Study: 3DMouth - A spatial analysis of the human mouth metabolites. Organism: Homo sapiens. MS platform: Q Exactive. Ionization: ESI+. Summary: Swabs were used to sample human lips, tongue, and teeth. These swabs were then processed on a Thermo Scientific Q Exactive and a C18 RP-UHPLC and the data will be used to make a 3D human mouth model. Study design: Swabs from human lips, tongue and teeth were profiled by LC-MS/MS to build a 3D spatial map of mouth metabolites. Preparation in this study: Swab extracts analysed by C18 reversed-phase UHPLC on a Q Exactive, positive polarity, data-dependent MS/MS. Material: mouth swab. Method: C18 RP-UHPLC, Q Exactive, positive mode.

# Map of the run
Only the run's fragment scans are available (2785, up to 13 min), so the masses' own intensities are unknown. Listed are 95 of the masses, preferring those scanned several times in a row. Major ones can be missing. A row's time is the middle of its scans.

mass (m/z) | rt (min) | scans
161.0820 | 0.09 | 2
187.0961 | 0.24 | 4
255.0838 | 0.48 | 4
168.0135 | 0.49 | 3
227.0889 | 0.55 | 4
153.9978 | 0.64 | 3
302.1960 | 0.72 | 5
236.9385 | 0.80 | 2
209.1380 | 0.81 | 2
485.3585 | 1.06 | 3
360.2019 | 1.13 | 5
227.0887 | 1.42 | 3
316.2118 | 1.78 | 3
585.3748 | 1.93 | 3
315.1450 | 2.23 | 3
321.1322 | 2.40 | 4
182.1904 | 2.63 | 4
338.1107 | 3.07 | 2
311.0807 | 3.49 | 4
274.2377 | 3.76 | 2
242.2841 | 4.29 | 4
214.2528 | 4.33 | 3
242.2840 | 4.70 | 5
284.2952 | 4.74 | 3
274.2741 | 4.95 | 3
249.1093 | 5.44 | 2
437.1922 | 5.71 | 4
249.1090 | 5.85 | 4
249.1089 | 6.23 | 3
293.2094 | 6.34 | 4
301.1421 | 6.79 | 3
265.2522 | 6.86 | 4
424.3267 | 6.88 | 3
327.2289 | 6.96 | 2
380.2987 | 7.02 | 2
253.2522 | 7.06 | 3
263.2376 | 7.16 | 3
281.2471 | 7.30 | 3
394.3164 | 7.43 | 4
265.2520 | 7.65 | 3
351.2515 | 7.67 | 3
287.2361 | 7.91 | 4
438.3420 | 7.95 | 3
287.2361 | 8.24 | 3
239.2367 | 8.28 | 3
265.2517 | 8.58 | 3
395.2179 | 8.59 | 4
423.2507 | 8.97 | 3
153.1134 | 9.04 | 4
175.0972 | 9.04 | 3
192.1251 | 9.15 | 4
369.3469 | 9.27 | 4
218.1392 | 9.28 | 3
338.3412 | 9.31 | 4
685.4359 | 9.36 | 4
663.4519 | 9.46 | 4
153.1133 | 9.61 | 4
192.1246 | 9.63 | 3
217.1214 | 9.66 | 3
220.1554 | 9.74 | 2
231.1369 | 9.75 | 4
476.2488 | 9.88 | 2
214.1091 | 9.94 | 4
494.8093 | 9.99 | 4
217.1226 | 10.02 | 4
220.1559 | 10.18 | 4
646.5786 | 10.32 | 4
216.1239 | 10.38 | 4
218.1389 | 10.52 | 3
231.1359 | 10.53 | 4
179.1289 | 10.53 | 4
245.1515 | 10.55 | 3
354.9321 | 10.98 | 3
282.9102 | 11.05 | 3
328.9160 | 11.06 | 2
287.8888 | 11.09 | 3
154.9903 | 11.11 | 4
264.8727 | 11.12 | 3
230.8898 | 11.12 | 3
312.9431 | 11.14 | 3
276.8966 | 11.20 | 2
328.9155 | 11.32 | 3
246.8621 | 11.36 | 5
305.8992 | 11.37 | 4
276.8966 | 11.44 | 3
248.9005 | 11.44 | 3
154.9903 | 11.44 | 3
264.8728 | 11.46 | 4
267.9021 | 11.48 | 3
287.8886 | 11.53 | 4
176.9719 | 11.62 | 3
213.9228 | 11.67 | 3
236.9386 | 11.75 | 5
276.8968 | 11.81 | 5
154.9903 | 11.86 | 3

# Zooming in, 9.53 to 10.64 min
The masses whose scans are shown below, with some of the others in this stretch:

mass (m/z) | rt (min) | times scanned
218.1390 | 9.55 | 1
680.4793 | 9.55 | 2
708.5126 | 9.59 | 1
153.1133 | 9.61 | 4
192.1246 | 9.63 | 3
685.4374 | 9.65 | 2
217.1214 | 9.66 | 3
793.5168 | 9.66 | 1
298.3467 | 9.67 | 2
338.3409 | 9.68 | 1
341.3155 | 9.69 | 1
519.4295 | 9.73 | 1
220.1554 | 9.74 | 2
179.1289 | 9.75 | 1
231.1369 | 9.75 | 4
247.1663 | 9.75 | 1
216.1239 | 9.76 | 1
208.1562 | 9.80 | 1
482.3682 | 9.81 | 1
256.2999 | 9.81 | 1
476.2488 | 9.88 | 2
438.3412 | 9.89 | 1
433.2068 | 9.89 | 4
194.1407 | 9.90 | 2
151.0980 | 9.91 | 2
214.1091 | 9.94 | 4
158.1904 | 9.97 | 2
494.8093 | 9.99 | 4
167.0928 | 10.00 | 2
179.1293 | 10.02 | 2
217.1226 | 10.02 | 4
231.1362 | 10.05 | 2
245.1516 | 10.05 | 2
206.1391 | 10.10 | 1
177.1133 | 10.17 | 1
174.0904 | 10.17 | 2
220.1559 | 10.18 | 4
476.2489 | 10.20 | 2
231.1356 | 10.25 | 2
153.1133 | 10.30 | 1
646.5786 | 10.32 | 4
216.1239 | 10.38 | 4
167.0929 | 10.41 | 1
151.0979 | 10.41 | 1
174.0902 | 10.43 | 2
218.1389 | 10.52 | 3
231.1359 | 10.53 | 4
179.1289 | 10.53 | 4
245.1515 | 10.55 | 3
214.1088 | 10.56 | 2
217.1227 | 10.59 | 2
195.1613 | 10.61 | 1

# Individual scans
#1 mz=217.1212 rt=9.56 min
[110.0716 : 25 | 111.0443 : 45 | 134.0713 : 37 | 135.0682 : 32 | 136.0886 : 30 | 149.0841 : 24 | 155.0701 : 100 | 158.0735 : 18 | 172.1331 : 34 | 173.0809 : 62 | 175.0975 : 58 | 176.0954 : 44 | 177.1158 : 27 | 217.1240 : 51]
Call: No formula scored well. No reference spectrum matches.

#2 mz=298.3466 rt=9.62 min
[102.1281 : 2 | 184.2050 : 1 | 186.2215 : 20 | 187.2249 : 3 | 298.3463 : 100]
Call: Ion formula C20H44N+; adduct and structure open. Class: Organonitrogen compounds.
Fragment ions:
  102.1281 = C6H16N+
  184.2050 = C12H26N+
  186.2215 = C12H28N+
  298.3463 = C20H44N+ precursor

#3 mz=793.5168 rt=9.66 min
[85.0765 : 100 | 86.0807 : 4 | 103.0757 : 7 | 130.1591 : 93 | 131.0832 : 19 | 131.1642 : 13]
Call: Low-mass fragments fit 130.1591 C8H20N+, 85.0765 C4H9N2+. No formula scored well. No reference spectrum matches.

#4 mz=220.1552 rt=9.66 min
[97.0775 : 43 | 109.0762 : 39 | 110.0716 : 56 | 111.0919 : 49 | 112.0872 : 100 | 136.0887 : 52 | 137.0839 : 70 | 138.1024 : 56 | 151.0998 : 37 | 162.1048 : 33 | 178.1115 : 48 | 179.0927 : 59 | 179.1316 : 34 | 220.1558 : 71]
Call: Ion formula probably C11H18N5+.
Fragment ions:
  97.0775 = C5H9N2+
  109.0762 = C6H9N2+
  110.0716 = C5H8N3+
  111.0919 = C6H11N2+
  112.0872 = C5H10N3+
  136.0887 = C7H10N3+
  137.0839 = C6H9N4+
  138.1024 = C7H12N3+
  151.0998 = C7H11N4+
  162.1048 = C9H12N3+
  179.1316 = C9H15N4+
  220.1558 = C11H18N5+ precursor

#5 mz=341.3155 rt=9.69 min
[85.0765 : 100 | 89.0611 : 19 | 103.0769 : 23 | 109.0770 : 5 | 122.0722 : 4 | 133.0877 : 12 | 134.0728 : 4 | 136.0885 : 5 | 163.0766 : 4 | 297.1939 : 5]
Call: Low-mass fragments fit 89.0611 C4H9O2+, 85.0765 C4H9N2+. Often a marker: 89.0611 (polyethylene glycol unit); isomers are possible. No formula scored well. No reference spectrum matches.

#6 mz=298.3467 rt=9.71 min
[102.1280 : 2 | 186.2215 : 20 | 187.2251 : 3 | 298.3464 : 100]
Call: Ion formula C20H44N+; adduct and structure open. Class: Organonitrogen compounds.
Fragment ions:
  102.1280 = C6H16N+
  186.2215 = C12H28N+
  298.3464 = C20H44N+ precursor

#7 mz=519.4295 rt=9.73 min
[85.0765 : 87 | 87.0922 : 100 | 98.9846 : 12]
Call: Low-mass fragments fit 87.0922 C4H11N2+, 85.0765 C4H9N2+. No formula scored well. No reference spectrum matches.

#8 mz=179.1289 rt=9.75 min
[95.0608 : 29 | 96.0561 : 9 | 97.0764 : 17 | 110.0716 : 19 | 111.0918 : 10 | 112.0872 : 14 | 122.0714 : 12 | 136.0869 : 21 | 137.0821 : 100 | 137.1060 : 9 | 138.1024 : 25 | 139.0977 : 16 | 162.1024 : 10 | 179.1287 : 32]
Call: Ion formula C9H15N4+; adduct and structure open. A better scan would help confirm this.
Fragment ions:
  95.0608 = C5H7N2+
  96.0561 = C4H6N3+
  97.0764 = C5H9N2+
  110.0716 = C5H8N3+
  111.0918 = C6H11N2+
  112.0872 = C5H10N3+
  122.0714 = C6H8N3+
  136.0869 = C7H10N3+
  137.0821 = C6H9N4+
  138.1024 = C7H12N3+
  139.0977 = C6H11N4+
  162.1024 = C9H12N3+
  179.1287 = C9H15N4+ precursor

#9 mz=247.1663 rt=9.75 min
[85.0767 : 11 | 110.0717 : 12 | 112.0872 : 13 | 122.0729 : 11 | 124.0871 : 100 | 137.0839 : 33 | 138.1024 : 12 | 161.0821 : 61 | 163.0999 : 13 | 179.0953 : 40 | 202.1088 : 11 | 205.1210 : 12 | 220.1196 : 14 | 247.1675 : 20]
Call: Ion formula probably C12H19N6+. A better scan would help confirm this.
Fragment ions:
  85.0767 = C4H9N2+
  110.0717 = C5H8N3+
  112.0872 = C5H10N3+
  122.0729 = C6H8N3+
  124.0871 = C6H10N3+
  137.0839 = C6H9N4+
  138.1024 = C7H12N3+
  161.0821 = C8H9N4+
  163.0999 = C8H11N4+
  202.1088 = C10H12N5+
  205.1210 = C9H13N6+
  247.1675 = C12H19N6+ precursor

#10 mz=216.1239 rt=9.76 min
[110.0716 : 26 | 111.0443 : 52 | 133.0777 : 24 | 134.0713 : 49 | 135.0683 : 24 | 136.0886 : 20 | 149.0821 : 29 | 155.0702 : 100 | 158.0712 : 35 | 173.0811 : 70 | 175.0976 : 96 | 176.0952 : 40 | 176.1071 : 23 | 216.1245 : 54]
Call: Ion formula probably C9H15N5Na+. Another ion of the same compound would help confirm this.
Fragment ions:
  110.0716 = C5H8N3+
  133.0777 = C8H9N2+
  134.0713 = C7H8N3+
  135.0683 = C6H7N4+
  136.0886 = C7H10N3+
  158.0712 = C7H9N3Na+
  173.0811 = C7H10N4Na+
  216.1245 = C9H15N5Na+ precursor

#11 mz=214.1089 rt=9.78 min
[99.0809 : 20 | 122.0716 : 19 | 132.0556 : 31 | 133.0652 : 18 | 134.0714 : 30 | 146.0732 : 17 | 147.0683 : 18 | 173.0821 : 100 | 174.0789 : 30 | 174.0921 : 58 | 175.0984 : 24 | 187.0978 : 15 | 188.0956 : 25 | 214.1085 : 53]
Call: Ion formula C11H12N5+; adduct and structure open.
Fragment ions:
  122.0716 = C6H8N3+
  132.0556 = C7H6N3+
  134.0714 = C7H8N3+
  146.0732 = C8H8N3+
  147.0683 = C7H7N4+
  173.0821 = C9H9N4+
  174.0789 = C8H8N5+
  187.0978 = C10H11N4+
  188.0956 = C9H10N5+
  214.1085 = C11H12N5+ precursor

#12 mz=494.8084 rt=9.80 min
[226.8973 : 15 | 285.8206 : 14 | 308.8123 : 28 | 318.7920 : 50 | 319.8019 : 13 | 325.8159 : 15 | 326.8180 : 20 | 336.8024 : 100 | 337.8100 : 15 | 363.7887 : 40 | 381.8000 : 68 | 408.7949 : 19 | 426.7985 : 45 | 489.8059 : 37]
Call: Reads as inorganic or metal-containing ion.

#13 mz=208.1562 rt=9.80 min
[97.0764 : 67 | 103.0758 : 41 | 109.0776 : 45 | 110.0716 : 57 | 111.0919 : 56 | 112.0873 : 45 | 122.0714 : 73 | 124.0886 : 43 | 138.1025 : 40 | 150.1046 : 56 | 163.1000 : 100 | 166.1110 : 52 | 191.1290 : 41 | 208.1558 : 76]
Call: Ion formula probably C10H18N5+.
Fragment ions:
  97.0764 = C5H9N2+
  109.0776 = C6H9N2+
  110.0716 = C5H8N3+
  111.0919 = C6H11N2+
  112.0873 = C5H10N3+
  122.0714 = C6H8N3+
  124.0886 = C6H10N3+
  138.1025 = C7H12N3+
  150.1046 = C8H12N3+
  163.1000 = C8H11N4+
  166.1110 = C7H12N5+
  191.1290 = C10H15N4+
  208.1558 = C10H18N5+ precursor

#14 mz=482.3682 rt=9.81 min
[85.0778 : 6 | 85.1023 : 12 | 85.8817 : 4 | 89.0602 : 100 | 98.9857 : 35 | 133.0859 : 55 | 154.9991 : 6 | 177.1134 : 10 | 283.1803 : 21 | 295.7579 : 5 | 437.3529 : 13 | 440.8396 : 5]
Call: Ion C24H52NO8+, likely [M+NH4]+ of C24H48O8; structure open. Class: Carboxylic acids and derivatives.
Fragment ions:
  85.1023 = C6H13+
  89.0602 = C4H9O2+
  133.0859 = C6H13O3+
  177.1134 = C8H17O4+
  437.3529 = C23H49O7+

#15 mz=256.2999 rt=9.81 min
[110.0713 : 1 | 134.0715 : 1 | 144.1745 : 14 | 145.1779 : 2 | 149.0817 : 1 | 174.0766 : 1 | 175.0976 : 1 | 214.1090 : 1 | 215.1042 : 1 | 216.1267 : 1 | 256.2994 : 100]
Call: Ion formula C17H38N+; adduct and structure open. Class: Organonitrogen compounds. A better scan would help confirm this.
Fragment ions:
  144.1745 = C9H22N+
  256.2994 = C17H38N+ precursor

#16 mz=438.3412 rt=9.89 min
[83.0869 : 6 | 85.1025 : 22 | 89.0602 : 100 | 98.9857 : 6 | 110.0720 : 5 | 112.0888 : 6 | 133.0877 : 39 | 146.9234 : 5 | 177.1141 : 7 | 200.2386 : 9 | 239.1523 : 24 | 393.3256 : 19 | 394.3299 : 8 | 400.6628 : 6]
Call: Low-mass fragments fit 89.0602 C4H9O2+, 85.1025 C6H13+, 83.0869 C6H11+. Often a marker: 89.0602 (polyethylene glycol unit); isomers are possible. Candidate ion formulas, none certain: C22H48NO7+, score 0.28. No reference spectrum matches.

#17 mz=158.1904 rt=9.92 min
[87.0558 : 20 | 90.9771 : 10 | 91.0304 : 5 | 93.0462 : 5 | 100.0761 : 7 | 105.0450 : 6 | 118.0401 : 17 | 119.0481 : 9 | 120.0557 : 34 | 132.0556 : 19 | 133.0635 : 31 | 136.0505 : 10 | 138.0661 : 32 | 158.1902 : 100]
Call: No formula scored well. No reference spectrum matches.

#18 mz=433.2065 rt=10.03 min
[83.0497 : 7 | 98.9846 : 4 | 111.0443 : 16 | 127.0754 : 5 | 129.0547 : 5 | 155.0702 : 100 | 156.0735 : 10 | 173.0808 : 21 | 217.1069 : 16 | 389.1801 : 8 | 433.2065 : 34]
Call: [M+H]+ of C20H32O10; best candidate, uncertain: 1,4,7,14,17,20-hexaoxacyclohexacosane-8,13,21,26-tetrone, O=C1CCCCC(=O)OCCOCCOC(=O)CCCCC(=O)OCCOCCO1. Class: Carboxylic acids and derivatives.
Fragment ions:
  83.0497 = C5H7O+
  111.0443 = C6H7O2+
  127.0754 = C7H11O2+
  129.0547 = C6H9O3+
  155.0702 = C8H11O3+
  173.0808 = C8H13O4+
  217.1069 = C10H17O5+
  389.1801 = C18H29O9+
  433.2065 = C20H33O10+ precursor
Ranked candidates for C20H32O10 [M+H]+:
  1,4,7,14,17,20-hexaoxacyclohexacosane-8,13,21,26-tetrone, O=C1CCCCC(=O)OCCOCCOC(=O)CCCCC(=O)OCCOCCO1, p=67%
  not listed, p=33%

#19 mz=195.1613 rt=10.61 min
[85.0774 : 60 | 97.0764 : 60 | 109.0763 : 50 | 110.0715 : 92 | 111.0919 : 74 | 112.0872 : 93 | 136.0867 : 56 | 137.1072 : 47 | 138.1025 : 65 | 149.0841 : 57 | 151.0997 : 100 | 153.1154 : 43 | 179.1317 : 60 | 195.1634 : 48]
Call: Ion formula probably C10H19N4+.
Fragment ions:
  85.0774 = C4H9N2+
  97.0764 = C5H9N2+
  109.0763 = C6H9N2+
  110.0715 = C5H8N3+
  111.0919 = C6H11N2+
  112.0872 = C5H10N3+
  136.0867 = C7H10N3+
  137.1072 = C8H13N2+
  138.1025 = C7H12N3+
  151.0997 = C7H11N4+
  153.1154 = C7H13N4+
  179.1317 = C9H15N4+
  195.1634 = C10H19N4+ precursor

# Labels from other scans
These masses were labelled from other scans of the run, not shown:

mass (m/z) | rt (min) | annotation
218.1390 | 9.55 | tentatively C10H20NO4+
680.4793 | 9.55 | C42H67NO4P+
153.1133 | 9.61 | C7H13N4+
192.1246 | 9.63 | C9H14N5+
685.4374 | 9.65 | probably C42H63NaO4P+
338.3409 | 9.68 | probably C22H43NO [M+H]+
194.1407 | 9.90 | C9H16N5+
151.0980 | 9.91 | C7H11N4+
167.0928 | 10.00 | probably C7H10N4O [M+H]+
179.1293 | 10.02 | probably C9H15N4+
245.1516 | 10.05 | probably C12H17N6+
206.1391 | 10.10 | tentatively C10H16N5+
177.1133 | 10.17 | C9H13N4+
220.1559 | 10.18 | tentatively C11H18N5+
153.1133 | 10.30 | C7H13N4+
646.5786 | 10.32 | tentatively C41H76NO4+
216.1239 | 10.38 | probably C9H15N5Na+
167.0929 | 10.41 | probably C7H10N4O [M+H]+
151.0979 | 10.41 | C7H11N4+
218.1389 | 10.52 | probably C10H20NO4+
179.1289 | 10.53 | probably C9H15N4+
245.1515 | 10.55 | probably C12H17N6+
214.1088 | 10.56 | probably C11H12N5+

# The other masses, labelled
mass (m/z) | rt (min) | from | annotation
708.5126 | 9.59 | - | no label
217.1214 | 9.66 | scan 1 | no label
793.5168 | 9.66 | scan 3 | no label
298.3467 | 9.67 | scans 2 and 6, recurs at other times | C20H44N+ (perhaps background, or a peak's tail)
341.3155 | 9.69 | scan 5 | no label
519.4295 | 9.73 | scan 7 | no label
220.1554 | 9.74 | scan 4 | tentatively C11H18N5+
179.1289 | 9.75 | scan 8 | probably C9H15N4+
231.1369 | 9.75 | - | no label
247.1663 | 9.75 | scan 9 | tentatively C12H19N6+
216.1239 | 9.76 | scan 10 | tentatively C9H15N5Na+
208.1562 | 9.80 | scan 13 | tentatively C10H18N5+
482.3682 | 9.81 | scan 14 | probably C24H48O8 [M+NH4]+
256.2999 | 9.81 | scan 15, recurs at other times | probably C17H38N+ (perhaps background, or a peak's tail)
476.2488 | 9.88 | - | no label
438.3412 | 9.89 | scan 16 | no label
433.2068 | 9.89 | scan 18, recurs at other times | tentatively 1,4,7,14,17,20-hexaoxacyclohexacosane-8,13,21,26-tetrone, C20H32O10 [M+H]+, usually a lab contaminant (perhaps background, or a peak's tail)
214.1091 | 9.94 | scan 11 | C11H12N5+
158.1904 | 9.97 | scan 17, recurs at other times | no label (perhaps background, or a peak's tail)
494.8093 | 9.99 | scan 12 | probably an inorganic or metal-containing ion
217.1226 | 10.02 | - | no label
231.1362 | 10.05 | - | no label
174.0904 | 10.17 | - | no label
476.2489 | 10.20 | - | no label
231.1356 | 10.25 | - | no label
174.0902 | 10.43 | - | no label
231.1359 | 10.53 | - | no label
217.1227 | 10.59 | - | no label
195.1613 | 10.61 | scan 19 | tentatively C10H19N4+